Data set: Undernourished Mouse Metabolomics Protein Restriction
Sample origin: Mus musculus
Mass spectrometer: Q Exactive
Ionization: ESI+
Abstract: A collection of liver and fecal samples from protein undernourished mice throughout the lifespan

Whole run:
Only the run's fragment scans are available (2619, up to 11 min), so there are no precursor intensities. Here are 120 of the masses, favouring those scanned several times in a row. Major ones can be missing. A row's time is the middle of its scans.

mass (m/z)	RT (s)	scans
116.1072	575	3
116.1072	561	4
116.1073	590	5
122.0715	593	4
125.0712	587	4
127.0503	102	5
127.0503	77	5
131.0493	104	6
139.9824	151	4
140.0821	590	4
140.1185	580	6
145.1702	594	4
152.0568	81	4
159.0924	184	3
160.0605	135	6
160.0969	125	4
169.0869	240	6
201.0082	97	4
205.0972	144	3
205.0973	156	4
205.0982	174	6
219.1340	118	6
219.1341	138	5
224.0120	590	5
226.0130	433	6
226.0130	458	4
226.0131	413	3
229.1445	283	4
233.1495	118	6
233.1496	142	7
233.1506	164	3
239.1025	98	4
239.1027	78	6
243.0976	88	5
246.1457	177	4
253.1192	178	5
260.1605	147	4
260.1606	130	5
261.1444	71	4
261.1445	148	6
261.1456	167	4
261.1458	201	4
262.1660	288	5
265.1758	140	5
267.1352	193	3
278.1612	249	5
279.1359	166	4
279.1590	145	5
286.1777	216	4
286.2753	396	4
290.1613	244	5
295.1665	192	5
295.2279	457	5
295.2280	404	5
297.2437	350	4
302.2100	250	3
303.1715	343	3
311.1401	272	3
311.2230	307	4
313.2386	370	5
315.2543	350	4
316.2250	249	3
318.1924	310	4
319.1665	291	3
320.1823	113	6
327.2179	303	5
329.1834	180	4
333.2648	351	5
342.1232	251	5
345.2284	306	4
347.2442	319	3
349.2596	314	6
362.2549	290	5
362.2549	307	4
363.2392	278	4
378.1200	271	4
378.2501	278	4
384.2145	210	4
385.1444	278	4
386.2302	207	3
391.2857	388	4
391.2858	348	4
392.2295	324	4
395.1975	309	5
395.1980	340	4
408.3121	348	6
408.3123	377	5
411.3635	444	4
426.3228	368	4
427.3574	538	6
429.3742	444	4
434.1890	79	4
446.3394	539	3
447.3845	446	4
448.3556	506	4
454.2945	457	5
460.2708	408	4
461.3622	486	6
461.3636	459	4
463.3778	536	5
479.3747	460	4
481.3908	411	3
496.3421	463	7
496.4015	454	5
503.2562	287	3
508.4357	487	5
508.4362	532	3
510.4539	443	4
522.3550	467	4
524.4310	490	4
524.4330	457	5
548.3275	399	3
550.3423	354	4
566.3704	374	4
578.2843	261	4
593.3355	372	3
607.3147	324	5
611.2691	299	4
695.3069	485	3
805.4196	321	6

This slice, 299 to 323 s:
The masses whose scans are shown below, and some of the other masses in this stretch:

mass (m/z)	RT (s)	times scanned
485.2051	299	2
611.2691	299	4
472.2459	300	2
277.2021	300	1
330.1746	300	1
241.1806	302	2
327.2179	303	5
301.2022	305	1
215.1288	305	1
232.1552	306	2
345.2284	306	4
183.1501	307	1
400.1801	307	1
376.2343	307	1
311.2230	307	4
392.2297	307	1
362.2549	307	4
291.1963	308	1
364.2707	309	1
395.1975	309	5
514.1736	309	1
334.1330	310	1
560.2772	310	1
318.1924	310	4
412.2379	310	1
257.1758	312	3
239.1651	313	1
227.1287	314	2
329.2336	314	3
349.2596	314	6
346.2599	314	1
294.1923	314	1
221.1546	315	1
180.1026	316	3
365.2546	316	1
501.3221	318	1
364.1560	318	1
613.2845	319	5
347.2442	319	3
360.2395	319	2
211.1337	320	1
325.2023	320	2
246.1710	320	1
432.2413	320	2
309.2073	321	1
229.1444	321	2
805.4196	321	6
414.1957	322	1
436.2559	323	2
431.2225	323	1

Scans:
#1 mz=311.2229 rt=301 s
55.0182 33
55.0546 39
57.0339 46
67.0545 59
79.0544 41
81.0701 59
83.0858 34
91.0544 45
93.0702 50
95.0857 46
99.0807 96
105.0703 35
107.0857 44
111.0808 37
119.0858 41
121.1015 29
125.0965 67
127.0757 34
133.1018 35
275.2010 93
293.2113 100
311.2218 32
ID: The ion is C18H31O4+. Confidence 1.00. Class: Fatty Acyls.
Peaks: 311.2218 C18H31O4+ precursor; 293.2113 C18H29O3+ (H2O lost); 275.2010 C18H27O2+ (2 H2O lost); 133.1018 C10H13+; 127.0757 C7H11O2+; 125.0965 C8H13O+; 121.1015 C9H13+; 119.0858 C9H11+; 111.0808 C7H11O+; 107.0857 C8H11+; 105.0703 C8H9+; 99.0807 C6H11O+; 95.0857 C7H11+; 93.0702 C7H9+; 91.0544 C7H7+; 83.0858 C6H11+; 81.0701 C6H9+; 79.0544 C6H7+; 67.0545 C5H7+; 57.0339 C3H5O+; 55.0546 C4H7+; 55.0182 C3H3O+

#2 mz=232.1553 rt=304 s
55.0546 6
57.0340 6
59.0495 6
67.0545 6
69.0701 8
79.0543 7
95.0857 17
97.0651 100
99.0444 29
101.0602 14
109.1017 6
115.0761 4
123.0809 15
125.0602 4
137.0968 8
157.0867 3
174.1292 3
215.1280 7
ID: The ion is C11H22NO4+. This scan alone may not settle the call. Confidence 0.98.
Peaks: 215.1280 C11H19O4+ (NH3 lost); 137.0968 C9H13O+; 125.0602 C7H9O2+; 123.0809 C8H11O+; 109.1017 C8H13+; 101.0602 C5H9O2+; 99.0444 C5H7O2+; 97.0651 C6H9O+; 95.0857 C7H11+; 79.0543 C6H7+; 69.0701 C5H9+; 67.0545 C5H7+; 59.0495 C3H7O+; 57.0340 C3H5O+; 55.0546 C4H7+

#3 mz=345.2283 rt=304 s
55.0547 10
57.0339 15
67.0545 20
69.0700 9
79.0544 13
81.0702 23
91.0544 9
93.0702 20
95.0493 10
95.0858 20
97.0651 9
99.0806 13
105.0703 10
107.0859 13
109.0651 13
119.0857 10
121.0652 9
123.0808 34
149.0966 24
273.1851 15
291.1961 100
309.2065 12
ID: The ion is C18H33O6+. This ion alone may not settle the call. Confidence 0.98.
Peaks: 309.2065 C18H29O4+ (2 H2O lost); 291.1961 C18H27O3+ (3 H2O lost); 273.1851 C18H25O2+; 149.0966 C10H13O+; 123.0808 C8H11O+; 121.0652 C8H9O+; 119.0857 C9H11+; 109.0651 C7H9O+; 107.0859 C8H11+; 105.0703 C8H9+; 99.0806 C6H11O+; 97.0651 C6H9O+; 95.0858 C7H11+; 95.0493 C6H7O+; 93.0702 C7H9+; 91.0544 C7H7+; 81.0702 C6H9+; 79.0544 C6H7+; 69.0700 C5H9+; 67.0545 C5H7+; 57.0339 C3H5O+; 55.0547 C4H7+

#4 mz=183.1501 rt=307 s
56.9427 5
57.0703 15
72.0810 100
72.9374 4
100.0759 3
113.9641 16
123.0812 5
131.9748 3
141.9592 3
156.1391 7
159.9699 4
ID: C10H19N2O+; most likely C10H18N2O as [M+H]+. No structure assigned. Confidence 0.97.
Peaks: 156.1391 C9H18NO+ (HCN lost); 123.0812 C8H11O+ (C2H8N2 lost); 72.0810 C4H10N+; 57.0703 C4H9+

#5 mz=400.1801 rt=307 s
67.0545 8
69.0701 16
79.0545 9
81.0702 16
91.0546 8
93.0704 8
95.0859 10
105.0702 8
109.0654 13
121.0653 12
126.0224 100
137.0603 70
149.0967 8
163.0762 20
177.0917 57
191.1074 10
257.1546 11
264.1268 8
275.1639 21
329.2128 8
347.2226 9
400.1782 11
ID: C19H30NO6S+; most likely C19H29NO6S as [M+H]+. No structure assigned. Confidence 0.84.
Chance of each structure for C19H29NO6S [M+H]+: Cc1cc(O)cc2c1OC(C)(CCCC(C)C(=O)NCCS(=O)(=O)O)CC2 (in silico), p=17%; not listed, p=83%
Peaks: 400.1782 C19H30NO6S+ precursor; 275.1639 C17H23O3+; 264.1268 C11H22NO4S+; 257.1546 C17H21O2+; 191.1074 C12H15O2+; 177.0917 C11H13O2+; 163.0762 C10H11O2+; 149.0967 C10H13O+; 137.0603 C8H9O2+; 126.0224 C2H8NO3S+; 121.0653 C8H9O+; 109.0654 C7H9O+; 105.0702 C8H9+; 95.0859 C7H11+; 93.0704 C7H9+; 91.0546 C7H7+; 81.0702 C6H9+; 79.0545 C6H7+; 69.0701 C5H9+; 67.0545 C5H7+

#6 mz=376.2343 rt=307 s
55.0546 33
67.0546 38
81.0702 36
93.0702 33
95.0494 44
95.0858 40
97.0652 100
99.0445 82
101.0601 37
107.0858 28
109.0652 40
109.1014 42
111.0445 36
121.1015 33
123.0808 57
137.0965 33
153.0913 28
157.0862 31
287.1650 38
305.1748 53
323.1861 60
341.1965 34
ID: C18H34NO7+; most likely C18H30O7 as [M+NH4]+. No structure assigned. Confidence 0.97.
Peaks: 341.1965 C18H29O6+ (H2O + NH3 lost); 323.1861 C18H27O5+ (2 H2O + NH3 lost); 305.1748 C18H25O4+; 287.1650 C18H23O3+; 157.0862 C8H13O3+; 153.0913 C9H13O2+; 137.0965 C9H13O+; 123.0808 C8H11O+; 121.1015 C9H13+; 111.0445 C6H7O2+; 109.1014 C8H13+; 109.0652 C7H9O+; 107.0858 C8H11+; 101.0601 C5H9O2+; 99.0445 C5H7O2+; 97.0652 C6H9O+; 95.0858 C7H11+; 95.0494 C6H7O+; 93.0702 C7H9+; 81.0702 C6H9+; 67.0546 C5H7+; 55.0546 C4H7+

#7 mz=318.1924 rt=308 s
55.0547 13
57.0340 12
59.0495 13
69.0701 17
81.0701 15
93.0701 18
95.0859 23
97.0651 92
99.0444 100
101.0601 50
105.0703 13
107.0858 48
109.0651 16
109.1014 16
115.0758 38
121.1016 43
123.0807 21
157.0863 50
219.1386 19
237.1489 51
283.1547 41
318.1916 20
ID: Ion formula probably C15H28NO6+. This scan alone may not settle the call. Confidence 0.73.
Peaks: 318.1916 C15H28NO6+ precursor; 283.1547 C15H23O5+ (H2O + NH3 lost); 237.1489 C14H21O3+; 219.1386 C14H19O2+; 157.0863 C8H13O3+; 123.0807 C8H11O+; 121.1016 C9H13+; 115.0758 C6H11O2+; 109.1014 C8H13+; 109.0651 C7H9O+; 107.0858 C8H11+; 105.0703 C8H9+; 101.0601 C5H9O2+; 99.0444 C5H7O2+; 97.0651 C6H9O+; 95.0859 C7H11+; 93.0701 C7H9+; 81.0701 C6H9+; 69.0701 C5H9+; 59.0495 C3H7O+; 57.0340 C3H5O+; 55.0547 C4H7+

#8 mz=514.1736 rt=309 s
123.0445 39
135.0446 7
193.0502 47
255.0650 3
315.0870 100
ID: Tentative formulas, best first: C26H28NO10+ 0.13. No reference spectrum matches.

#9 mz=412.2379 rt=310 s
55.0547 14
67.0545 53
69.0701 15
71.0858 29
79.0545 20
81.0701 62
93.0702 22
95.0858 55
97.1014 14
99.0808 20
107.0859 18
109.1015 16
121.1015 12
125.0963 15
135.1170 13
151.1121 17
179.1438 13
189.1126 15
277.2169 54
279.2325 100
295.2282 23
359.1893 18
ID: C18H38NO7S+; most likely C18H34O7S as [M+NH4]+. No structure assigned. Confidence 0.85.
Peaks: 359.1893 C18H31O5S+ (2 H2O + NH3 lost); 189.1126 C9H17O4+; 179.1438 C12H19O+; 151.1121 C10H15O+; 135.1170 C10H15+; 125.0963 C8H13O+; 121.1015 C9H13+; 109.1015 C8H13+; 107.0859 C8H11+; 99.0808 C6H11O+; 97.1014 C7H13+; 95.0858 C7H11+; 93.0702 C7H9+; 81.0701 C6H9+; 79.0545 C6H7+; 71.0858 C5H11+; 69.0701 C5H9+; 67.0545 C5H7+; 55.0547 C4H7+

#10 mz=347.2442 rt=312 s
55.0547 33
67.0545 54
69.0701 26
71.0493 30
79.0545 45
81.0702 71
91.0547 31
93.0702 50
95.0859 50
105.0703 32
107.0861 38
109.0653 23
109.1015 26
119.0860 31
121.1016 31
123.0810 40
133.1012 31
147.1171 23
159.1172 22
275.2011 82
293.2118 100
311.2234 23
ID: C18H35O6+; most likely C18H34O6 as [M+H]+. No structure assigned. Confidence 0.95.
Peaks: 311.2234 C18H31O4+ (2 H2O lost); 293.2118 C18H29O3+ (3 H2O lost); 275.2011 C18H27O2+; 159.1172 C12H15+; 147.1171 C11H15+; 133.1012 C10H13+; 123.0810 C8H11O+; 121.1016 C9H13+; 119.0860 C9H11+; 109.1015 C8H13+; 109.0653 C7H9O+; 107.0861 C8H11+; 105.0703 C8H9+; 95.0859 C7H11+; 93.0702 C7H9+; 91.0547 C7H7+; 81.0702 C6H9+; 79.0545 C6H7+; 71.0493 C4H7O+; 69.0701 C5H9+; 67.0545 C5H7+; 55.0547 C4H7+

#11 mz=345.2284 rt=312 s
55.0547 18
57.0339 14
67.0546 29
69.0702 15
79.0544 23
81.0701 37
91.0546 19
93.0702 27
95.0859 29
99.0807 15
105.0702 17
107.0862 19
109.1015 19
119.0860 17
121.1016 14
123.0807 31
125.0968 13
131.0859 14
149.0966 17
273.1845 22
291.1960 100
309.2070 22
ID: C18H33O6+; most likely C18H32O6 as [M+H]+. No structure assigned. Confidence 0.90.
Chance of each structure for C18H32O6 [M+H]+: delta14-10-PhytoF, CCC(O)C=CC1OC(C(O)CCCCCCCC(=O)O)CC1O, p=7%; FA 18:2+4O, CCC(O)C1CC(O)C(C=CC(O)CCCCCCCC(=O)O)O1, p=6%; delta10-13-PhytoF, CCC1OC(C(O)C=CC(O)CCCCCCCC(=O)O)CC1O, p=4%; delta14-9-PhytoF, CCC(O)C=CC(O)C1CC(O)C(CCCCCCCC(=O)O)O1, p=4%; not listed, p=79%
Peaks: 309.2070 C18H29O4+ (2 H2O lost); 291.1960 C18H27O3+ (3 H2O lost); 273.1845 C18H25O2+; 149.0966 C10H13O+; 131.0859 C10H11+; 125.0968 C8H13O+; 123.0807 C8H11O+; 121.1016 C9H13+; 119.0860 C9H11+; 109.1015 C8H13+; 107.0862 C8H11+; 105.0702 C8H9+; 99.0807 C6H11O+; 95.0859 C7H11+; 93.0702 C7H9+; 91.0546 C7H7+; 81.0701 C6H9+; 79.0544 C6H7+; 69.0702 C5H9+; 67.0546 C5H7+; 57.0339 C3H5O+; 55.0547 C4H7+

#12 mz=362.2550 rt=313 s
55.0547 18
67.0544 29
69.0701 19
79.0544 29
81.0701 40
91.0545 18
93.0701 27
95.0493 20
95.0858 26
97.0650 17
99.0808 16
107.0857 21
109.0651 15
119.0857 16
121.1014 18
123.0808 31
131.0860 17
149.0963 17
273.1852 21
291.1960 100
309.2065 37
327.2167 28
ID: Appears at about the same time as scan 11, and the two masses fit one molecule, C18H32O6, as [M+H]+ there and [M+NH4]+ here. That would make the ion C18H36NO6+.
Chance of each structure for C18H32O6 [M+NH4]+: delta14-10-PhytoF, CCC(O)C=CC1OC(C(O)CCCCCCCC(=O)O)CC1O, p=11%; delta14-9-PhytoF, CCC(O)C=CC(O)C1CC(O)C(CCCCCCCC(=O)O)O1, p=6%; FA 18:2+4O, CCC(O)C1CC(O)C(C=CC(O)CCCCCCCC(=O)O)O1, p=5%; delta10-13-PhytoF, CCC1OC(C(O)C=CC(O)CCCCCCCC(=O)O)CC1O, p=4%; not listed, p=74%
Peaks: 327.2167 C18H31O5+ (H2O + NH3 lost); 309.2065 C18H29O4+ (2 H2O + NH3 lost); 291.1960 C18H27O3+; 273.1852 C18H25O2+; 149.0963 C10H13O+; 131.0860 C10H11+; 123.0808 C8H11O+; 121.1014 C9H13+; 119.0857 C9H11+; 109.0651 C7H9O+; 107.0857 C8H11+; 99.0808 C6H11O+; 97.0650 C6H9O+; 95.0858 C7H11+; 95.0493 C6H7O+; 93.0701 C7H9+; 91.0545 C7H7+; 81.0701 C6H9+; 79.0544 C6H7+; 69.0701 C5H9+; 67.0544 C5H7+; 55.0547 C4H7+

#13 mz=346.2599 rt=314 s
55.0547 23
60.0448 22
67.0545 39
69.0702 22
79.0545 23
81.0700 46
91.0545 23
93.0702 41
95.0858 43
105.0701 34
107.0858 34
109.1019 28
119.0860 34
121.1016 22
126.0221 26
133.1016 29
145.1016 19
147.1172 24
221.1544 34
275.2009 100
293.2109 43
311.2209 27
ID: Ion formula probably C18H36NO5+. This scan alone may not settle the call. Confidence 0.81.
Peaks: 311.2209 C18H31O4+ (H2O + NH3 lost); 293.2109 C18H29O3+ (2 H2O + NH3 lost); 275.2009 C18H27O2+; 147.1172 C11H15+; 145.1016 C11H13+; 133.1016 C10H13+; 121.1016 C9H13+; 119.0860 C9H11+; 109.1019 C8H13+; 107.0858 C8H11+; 105.0701 C8H9+; 95.0858 C7H11+; 93.0702 C7H9+; 91.0545 C7H7+; 81.0700 C6H9+; 79.0545 C6H7+; 69.0702 C5H9+; 67.0545 C5H7+; 60.0448 C2H6NO+; 55.0547 C4H7+

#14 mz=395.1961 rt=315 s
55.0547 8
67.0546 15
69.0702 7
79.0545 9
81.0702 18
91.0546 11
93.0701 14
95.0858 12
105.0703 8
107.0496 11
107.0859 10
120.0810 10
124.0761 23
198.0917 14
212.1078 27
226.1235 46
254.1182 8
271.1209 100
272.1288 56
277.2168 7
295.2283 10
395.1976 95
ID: C23H27N2O4+; most likely C23H26N2O4 as [M+H]+. No structure assigned. This scan alone may not settle the call. Confidence 0.73.
Peaks: 395.1976 C23H27N2O4+ precursor; 272.1288 C16H18NO3+; 254.1182 C16H16NO2+; 226.1235 C15H16NO+; 212.1078 C14H14NO+; 198.0917 C13H12NO+; 124.0761 C7H10NO+; 120.0810 C8H10N+; 107.0859 C8H11+; 107.0496 C7H7O+; 105.0703 C8H9+; 95.0858 C7H11+; 93.0701 C7H9+; 91.0546 C7H7+; 81.0702 C6H9+; 79.0545 C6H7+; 69.0702 C5H9+; 67.0546 C5H7+; 55.0547 C4H7+

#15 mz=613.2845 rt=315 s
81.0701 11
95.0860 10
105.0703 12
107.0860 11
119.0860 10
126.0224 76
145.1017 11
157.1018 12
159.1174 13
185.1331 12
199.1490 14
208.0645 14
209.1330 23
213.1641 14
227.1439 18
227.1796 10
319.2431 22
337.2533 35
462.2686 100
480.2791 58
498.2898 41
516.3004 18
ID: [M+NH4]+ of C26H45NO10S2; a weak lead is 3-Sulfocholyltaurine, CC(CCC(=O)NCCS(=O)(=O)O)C1CCC2C3C(O)CC4CC(OS(=O)(=O)O)CCC4(C)C3CC(O)C12C or something close to it. Confidence 0.52.
Chance of each structure for C26H45NO10S2 [M+NH4]+: 3-Sulfocholyltaurine, CC(CCC(=O)NCCS(=O)(=O)O)C1CCC2C3C(O)CC4CC(OS(=O)(=O)O)CCC4(C)C3CC(O)C12C, p=26%; CC(CCC(=O)NCCS(=O)(=O)O)C1CCC2C3C(OS(=O)(=O)O)CC4CC(O)CCC4(C)C3CC(O)C12C, p=16%; not listed, p=58%
Peaks: 516.3004 C26H46NO7S+ (H3NO3S lost); 498.2898 C23H48NO6S2+; 227.1796 C17H23+; 227.1439 C16H19O+; 213.1641 C16H21+; 208.0645 C7H14NO4S+; 199.1490 C15H19+; 185.1331 C14H17+; 159.1174 C12H15+; 157.1018 C12H13+; 145.1017 C11H13+; 126.0224 C2H8NO3S+; 119.0860 C9H11+; 107.0860 C8H11+; 105.0703 C8H9+; 95.0860 C7H11+; 81.0701 C6H9+

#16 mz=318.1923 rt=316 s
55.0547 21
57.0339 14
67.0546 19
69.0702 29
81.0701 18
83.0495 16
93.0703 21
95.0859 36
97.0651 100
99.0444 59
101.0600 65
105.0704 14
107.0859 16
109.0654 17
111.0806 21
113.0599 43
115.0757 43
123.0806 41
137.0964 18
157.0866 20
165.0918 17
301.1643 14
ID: C15H28NO6+; most likely C15H24O6 as [M+NH4]+. No structure assigned. This scan alone may not settle the call. Confidence 0.79.
Peaks: 301.1643 C15H25O6+ (NH3 lost); 165.0918 C10H13O2+; 157.0866 C8H13O3+; 137.0964 C9H13O+; 123.0806 C8H11O+; 115.0757 C6H11O2+; 113.0599 C6H9O2+; 111.0806 C7H11O+; 109.0654 C7H9O+; 107.0859 C8H11+; 105.0704 C8H9+; 101.0600 C5H9O2+; 99.0444 C5H7O2+; 97.0651 C6H9O+; 95.0859 C7H11+; 93.0703 C7H9+; 83.0495 C5H7O+; 81.0701 C6H9+; 69.0702 C5H9+; 67.0546 C5H7+; 57.0339 C3H5O+; 55.0547 C4H7+

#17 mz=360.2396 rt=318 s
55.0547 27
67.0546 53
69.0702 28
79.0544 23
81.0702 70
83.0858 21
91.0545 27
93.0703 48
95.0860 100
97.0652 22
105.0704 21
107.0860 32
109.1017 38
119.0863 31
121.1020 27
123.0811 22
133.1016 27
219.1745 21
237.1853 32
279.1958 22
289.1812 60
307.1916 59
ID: The ion is C18H34NO6+. This scan alone may not settle the call. Confidence 0.90.
Peaks: 307.1916 C18H27O4+ (2 H2O + NH3 lost); 289.1812 C18H25O3+; 279.1958 C17H27O3+; 237.1853 C15H25O2+; 219.1745 C15H23O+; 133.1016 C10H13+; 123.0811 C8H11O+; 121.1020 C9H13+; 119.0863 C9H11+; 109.1017 C8H13+; 107.0860 C8H11+; 105.0704 C8H9+; 97.0652 C6H9O+; 95.0860 C7H11+; 93.0703 C7H9+; 91.0545 C7H7+; 83.0858 C6H11+; 81.0702 C6H9+; 79.0544 C6H7+; 69.0702 C5H9+; 67.0546 C5H7+; 55.0547 C4H7+

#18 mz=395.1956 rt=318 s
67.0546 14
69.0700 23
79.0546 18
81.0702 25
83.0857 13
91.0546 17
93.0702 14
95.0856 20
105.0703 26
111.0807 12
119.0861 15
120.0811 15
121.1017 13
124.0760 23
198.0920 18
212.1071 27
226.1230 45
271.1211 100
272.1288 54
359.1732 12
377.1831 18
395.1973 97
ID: C23H27N2O4+; most likely C23H26N2O4 as [M+H]+. No structure assigned. Confidence 0.77.
Peaks: 395.1973 C23H27N2O4+ precursor; 359.1732 C23H23N2O2+ (2 H2O lost); 272.1288 C16H18NO3+; 226.1230 C15H16NO+; 212.1071 C14H14NO+; 198.0920 C13H12NO+; 124.0760 C7H10NO+; 121.1017 C9H13+; 120.0811 C8H10N+; 119.0861 C9H11+; 111.0807 C7H11O+; 105.0703 C8H9+; 95.0856 C7H11+; 93.0702 C7H9+; 91.0546 C7H7+; 83.0857 C6H11+; 81.0702 C6H9+; 79.0546 C6H7+; 69.0700 C5H9+; 67.0546 C5H7+

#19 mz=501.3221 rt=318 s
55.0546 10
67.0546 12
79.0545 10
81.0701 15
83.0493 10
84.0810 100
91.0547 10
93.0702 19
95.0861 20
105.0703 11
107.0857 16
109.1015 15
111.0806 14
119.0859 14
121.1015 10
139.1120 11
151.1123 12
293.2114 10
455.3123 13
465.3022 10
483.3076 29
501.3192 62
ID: Low-mass fragments fit 121.1015 C9H13+, 119.0859 C9H11+, 109.1015 C8H13+, 107.0857 C8H11+, 105.0703 C8H9+, 95.0861 C7H11+, 93.0702 C7H9+, 91.0547 C7H7+, 84.0810 C5H10N+, 81.0701 C6H9+, 79.0545 C6H7+, 67.0546 C5H7+, 55.0546 C4H7+. Often a marker: 84.0810 (lysine or pipecolate immonium); isomers are possible. Tentative formulas, best first: C25H45N2O8+ 0.09. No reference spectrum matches.

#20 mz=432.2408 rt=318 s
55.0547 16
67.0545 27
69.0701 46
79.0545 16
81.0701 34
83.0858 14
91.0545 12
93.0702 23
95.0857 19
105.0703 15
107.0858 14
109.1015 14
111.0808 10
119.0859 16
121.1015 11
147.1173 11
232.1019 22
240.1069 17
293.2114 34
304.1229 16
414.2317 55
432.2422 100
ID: Ion formula probably C21H38NO6S+. This scan alone may not settle the call. Confidence 0.63.
Peaks: 432.2422 C21H38NO6S+ precursor; 414.2317 C21H36NO5S+ (H2O lost); 304.1229 C13H22NO5S+; 293.2114 C18H29O3+; 240.1069 C12H18NO2S+; 232.1019 C10H18NO3S+; 147.1173 C11H15+; 121.1015 C9H13+; 119.0859 C9H11+; 111.0808 C7H11O+; 109.1015 C8H13+; 107.0858 C8H11+; 105.0703 C8H9+; 95.0857 C7H11+; 93.0702 C7H9+; 91.0545 C7H7+; 83.0858 C6H11+; 81.0701 C6H9+; 79.0545 C6H7+; 69.0701 C5H9+; 67.0545 C5H7+; 55.0547 C4H7+

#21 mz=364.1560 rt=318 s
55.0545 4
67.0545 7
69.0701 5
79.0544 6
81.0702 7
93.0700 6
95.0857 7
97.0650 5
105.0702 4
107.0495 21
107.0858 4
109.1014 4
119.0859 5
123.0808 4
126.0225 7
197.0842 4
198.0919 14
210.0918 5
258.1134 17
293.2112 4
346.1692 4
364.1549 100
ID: Tentative formulas, best first: C22H22NO4+ 0.53; C19H26NO4S+ 0.11. Assuming C22H22NO4+: assigned ions: 258.1134 C15H16NO3+, 210.0918 C14H12NO+, 198.0919 C13H12NO+, 123.0808 C8H11O+, 119.0859 C9H11+, 109.1014 C8H13+, 107.0858 C8H11+, 107.0495 C7H7O+, 105.0702 C8H9+, 97.0650 C6H9O+, 95.0857 C7H11+, 93.0700 C7H9+, 81.0702 C6H9+, 79.0544 C6H7+, 69.0701 C5H9+, 67.0545 C5H7+, 55.0545 C4H7+. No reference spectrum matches.

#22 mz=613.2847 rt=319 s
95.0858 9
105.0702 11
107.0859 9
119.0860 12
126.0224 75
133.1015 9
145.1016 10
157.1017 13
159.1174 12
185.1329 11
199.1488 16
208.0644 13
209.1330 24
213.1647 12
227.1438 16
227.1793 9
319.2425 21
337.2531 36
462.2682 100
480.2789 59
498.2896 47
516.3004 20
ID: [M+NH4]+ of C26H45NO10S2; a weak lead is 3-Sulfocholyltaurine, CC(CCC(=O)NCCS(=O)(=O)O)C1CCC2C3C(O)CC4CC(OS(=O)(=O)O)CCC4(C)C3CC(O)C12C or something close to it. Confidence 0.52.
Chance of each structure for C26H45NO10S2 [M+NH4]+: 3-Sulfocholyltaurine, CC(CCC(=O)NCCS(=O)(=O)O)C1CCC2C3C(O)CC4CC(OS(=O)(=O)O)CCC4(C)C3CC(O)C12C, p=26%; CC(CCC(=O)NCCS(=O)(=O)O)C1CCC2C3C(OS(=O)(=O)O)CC4CC(O)CCC4(C)C3CC(O)C12C, p=16%; not listed, p=58%
Peaks: 516.3004 C26H46NO7S+ (H3NO3S lost); 498.2896 C23H48NO6S2+; 227.1793 C17H23+; 227.1438 C16H19O+; 213.1647 C16H21+; 208.0644 C7H14NO4S+; 199.1488 C15H19+; 185.1329 C14H17+; 159.1174 C12H15+; 157.1017 C12H13+; 145.1016 C11H13+; 133.1015 C10H13+; 126.0224 C2H8NO3S+; 119.0860 C9H11+; 107.0859 C8H11+; 105.0702 C8H9+; 95.0858 C7H11+

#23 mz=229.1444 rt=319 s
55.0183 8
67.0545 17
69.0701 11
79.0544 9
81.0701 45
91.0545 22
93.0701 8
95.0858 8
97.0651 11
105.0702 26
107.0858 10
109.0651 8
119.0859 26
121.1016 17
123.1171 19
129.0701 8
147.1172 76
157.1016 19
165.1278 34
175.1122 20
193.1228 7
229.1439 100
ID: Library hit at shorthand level: FA 12:2;O2 | C12H20O4 | [M+H]+.
Peaks: 229.1439 C12H21O4+ precursor; 193.1228 C12H17O2+ (2 H2O lost); 175.1122 C12H15O+ (3 H2O lost); 165.1278 C11H17O+ (CH2O2 + H2O lost); 157.1016 C12H13+; 147.1172 C11H15+; 129.0701 C10H9+; 123.1171 C9H15+; 121.1016 C9H13+; 119.0859 C9H11+; 109.0651 C7H9O+; 107.0858 C8H11+; 105.0702 C8H9+; 97.0651 C6H9O+; 95.0858 C7H11+; 93.0701 C7H9+; 91.0545 C7H7+; 81.0701 C6H9+; 79.0544 C6H7+; 69.0701 C5H9+; 67.0545 C5H7+; 55.0183 C3H3O+

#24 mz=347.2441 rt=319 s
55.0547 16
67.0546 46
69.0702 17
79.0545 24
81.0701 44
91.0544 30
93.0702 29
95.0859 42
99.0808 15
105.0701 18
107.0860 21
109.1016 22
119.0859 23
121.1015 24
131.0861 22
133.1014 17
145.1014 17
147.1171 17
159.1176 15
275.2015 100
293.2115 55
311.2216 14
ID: C18H35O6+; most likely C18H34O6 as [M+H]+. No structure assigned. Confidence 0.96. Class: Fatty Acyls.
Peaks: 311.2216 C18H31O4+ (2 H2O lost); 293.2115 C18H29O3+ (3 H2O lost); 275.2015 C18H27O2+; 159.1176 C12H15+; 147.1171 C11H15+; 145.1014 C11H13+; 133.1014 C10H13+; 131.0861 C10H11+; 121.1015 C9H13+; 119.0859 C9H11+; 109.1016 C8H13+; 107.0860 C8H11+; 105.0701 C8H9+; 99.0808 C6H11O+; 95.0859 C7H11+; 93.0702 C7H9+; 91.0544 C7H7+; 81.0701 C6H9+; 79.0545 C6H7+; 69.0702 C5H9+; 67.0546 C5H7+; 55.0547 C4H7+

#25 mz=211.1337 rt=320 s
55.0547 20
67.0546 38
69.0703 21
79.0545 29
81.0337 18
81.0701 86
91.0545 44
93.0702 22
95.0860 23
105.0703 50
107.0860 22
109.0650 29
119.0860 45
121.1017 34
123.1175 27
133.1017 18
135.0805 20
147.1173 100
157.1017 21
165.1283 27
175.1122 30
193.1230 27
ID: Appears at about the same time as scan 23, and the two masses fit one molecule, C12H20O4, as [M+H]+ there and [M+H-H2O]+ here. So this ion is probably C12H19O3+.
Peaks: 193.1230 C12H17O2+ (H2O lost); 175.1122 C12H15O+ (2 H2O lost); 165.1283 C11H17O+ (CH2O2 lost); 157.1017 C12H13+ (3 H2O lost); 147.1173 C11H15+ (CH2O2 + H2O lost); 135.0805 C9H11O+ (C3H8O2 lost); 133.1017 C10H13+ (C2H6O3 lost); 123.1175 C9H15+ (C3H4O3 lost); 121.1017 C9H13+ (C3H6O3 lost); 119.0860 C9H11+ (C3H8O3 lost); 109.0650 C7H9O+; 107.0860 C8H11+; 105.0703 C8H9+; 95.0860 C7H11+; 93.0702 C7H9+; 91.0545 C7H7+; 81.0701 C6H9+; 81.0337 C5H5O+; 79.0545 C6H7+; 69.0703 C5H9+; 67.0546 C5H7+; 55.0547 C4H7+

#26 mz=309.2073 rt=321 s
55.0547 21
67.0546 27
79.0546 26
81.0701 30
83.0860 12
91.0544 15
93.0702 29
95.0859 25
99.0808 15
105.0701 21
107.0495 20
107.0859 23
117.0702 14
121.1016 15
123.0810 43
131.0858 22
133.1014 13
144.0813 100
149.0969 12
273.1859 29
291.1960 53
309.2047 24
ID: Ion formula probably C18H29O4+. This scan alone may not settle the call. Confidence 0.89.
Peaks: 309.2047 C18H29O4+ precursor; 291.1960 C18H27O3+ (H2O lost); 273.1859 C18H25O2+ (2 H2O lost); 149.0969 C10H13O+; 133.1014 C10H13+; 131.0858 C10H11+; 123.0810 C8H11O+; 121.1016 C9H13+; 117.0702 C9H9+; 107.0859 C8H11+; 107.0495 C7H7O+; 105.0701 C8H9+; 99.0808 C6H11O+; 95.0859 C7H11+; 93.0702 C7H9+; 91.0544 C7H7+; 83.0860 C6H11+; 81.0701 C6H9+; 79.0546 C6H7+; 67.0546 C5H7+; 55.0547 C4H7+

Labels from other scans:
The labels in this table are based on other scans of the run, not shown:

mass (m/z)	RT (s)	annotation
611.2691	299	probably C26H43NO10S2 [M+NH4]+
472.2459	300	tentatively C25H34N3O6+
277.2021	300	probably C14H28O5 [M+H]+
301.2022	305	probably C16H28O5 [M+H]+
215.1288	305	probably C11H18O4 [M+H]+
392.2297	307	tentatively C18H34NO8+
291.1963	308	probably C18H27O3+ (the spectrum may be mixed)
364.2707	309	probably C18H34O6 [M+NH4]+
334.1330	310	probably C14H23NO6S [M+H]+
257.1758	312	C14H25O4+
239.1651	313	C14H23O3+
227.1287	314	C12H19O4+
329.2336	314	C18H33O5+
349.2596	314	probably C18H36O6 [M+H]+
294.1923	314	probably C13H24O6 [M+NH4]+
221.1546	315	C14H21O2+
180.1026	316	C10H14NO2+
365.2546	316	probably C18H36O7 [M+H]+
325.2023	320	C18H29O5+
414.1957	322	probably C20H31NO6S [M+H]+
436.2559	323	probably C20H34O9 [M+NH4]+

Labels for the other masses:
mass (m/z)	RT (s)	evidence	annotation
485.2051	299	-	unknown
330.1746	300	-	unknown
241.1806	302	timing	probably [M+H-2H2O]+ of the molecule that gives 277.2021 (C14H28O5)
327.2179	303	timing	probably [M+H-H2O]+ of the molecule that gives 345.2284 (C18H32O6)
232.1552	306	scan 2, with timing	probably [M+NH4]+ of the molecule that gives 215.1288 (C11H18O4)
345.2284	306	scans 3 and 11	probably C18H32O6 [M+H]+
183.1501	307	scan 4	probably C10H18N2O [M+H]+
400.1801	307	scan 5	probably C19H29NO6S [M+H]+
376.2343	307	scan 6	probably C18H30O7 [M+NH4]+
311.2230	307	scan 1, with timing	probably [M+H-2H2O]+ of the molecule that gives 364.2707 (C18H34O6)
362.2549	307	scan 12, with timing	probably [M+NH4]+ of the molecule that gives 345.2284 (C18H32O6)
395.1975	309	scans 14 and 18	probably C23H26N2O4 [M+H]+
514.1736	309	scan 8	unknown
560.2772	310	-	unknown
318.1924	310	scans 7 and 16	probably C15H24O6 [M+NH4]+
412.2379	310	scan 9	probably C18H34O7S [M+NH4]+
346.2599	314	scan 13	tentatively C18H36NO5+
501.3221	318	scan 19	unknown
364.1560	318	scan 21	unknown
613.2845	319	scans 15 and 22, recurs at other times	tentatively 3-Sulfocholyltaurine or an isomer, C26H45NO10S2 [M+NH4]+ (perhaps background, or a peak's tail)
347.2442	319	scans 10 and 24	probably C18H34O6 [M+H]+
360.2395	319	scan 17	probably C18H34NO6+
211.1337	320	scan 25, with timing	probably [M+H-H2O]+ of the molecule that gives 229.1444 (putatively FA 12:2;O2)
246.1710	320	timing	probably [M+NH4]+ of the molecule that gives 229.1444 (putatively FA 12:2;O2)
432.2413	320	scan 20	tentatively C21H38NO6S+
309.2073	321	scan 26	tentatively C18H29O4+
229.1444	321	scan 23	putatively FA 12:2;O2, C12H20O4 [M+H]+
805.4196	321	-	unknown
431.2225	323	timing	probably [M+NH4]+ of the molecule that gives 414.1957 (C20H31NO6S)

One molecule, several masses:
- At 300 s, 2 masses probably come from one molecule, C14H28O5: 277.2021 [M+H]+ and 241.1806 [M+H-2H2O]+.
- At 305 s, 2 masses probably come from one molecule, C11H18O4: 215.1288 [M+H]+ and 232.1552 [M+NH4]+.
- At 306 s, 3 masses probably come from one molecule, C18H32O6: 345.2284 [M+H]+, 362.2549 [M+NH4]+ and 327.2179 [M+H-H2O]+.
- At 309 s, 2 masses probably come from one molecule, C18H34O6: 364.2707 [M+NH4]+ and 311.2230 [M+H-2H2O]+.
- At 321 s, 3 masses probably come from one molecule, putatively FA 12:2;O2 (C12H20O4): 229.1444 [M+H]+, 246.1710 [M+NH4]+ and 211.1337 [M+H-H2O]+.
- At 322 s, 2 masses probably come from one molecule, C20H31NO6S: 414.1957 [M+H]+ and 431.2225 [M+NH4]+.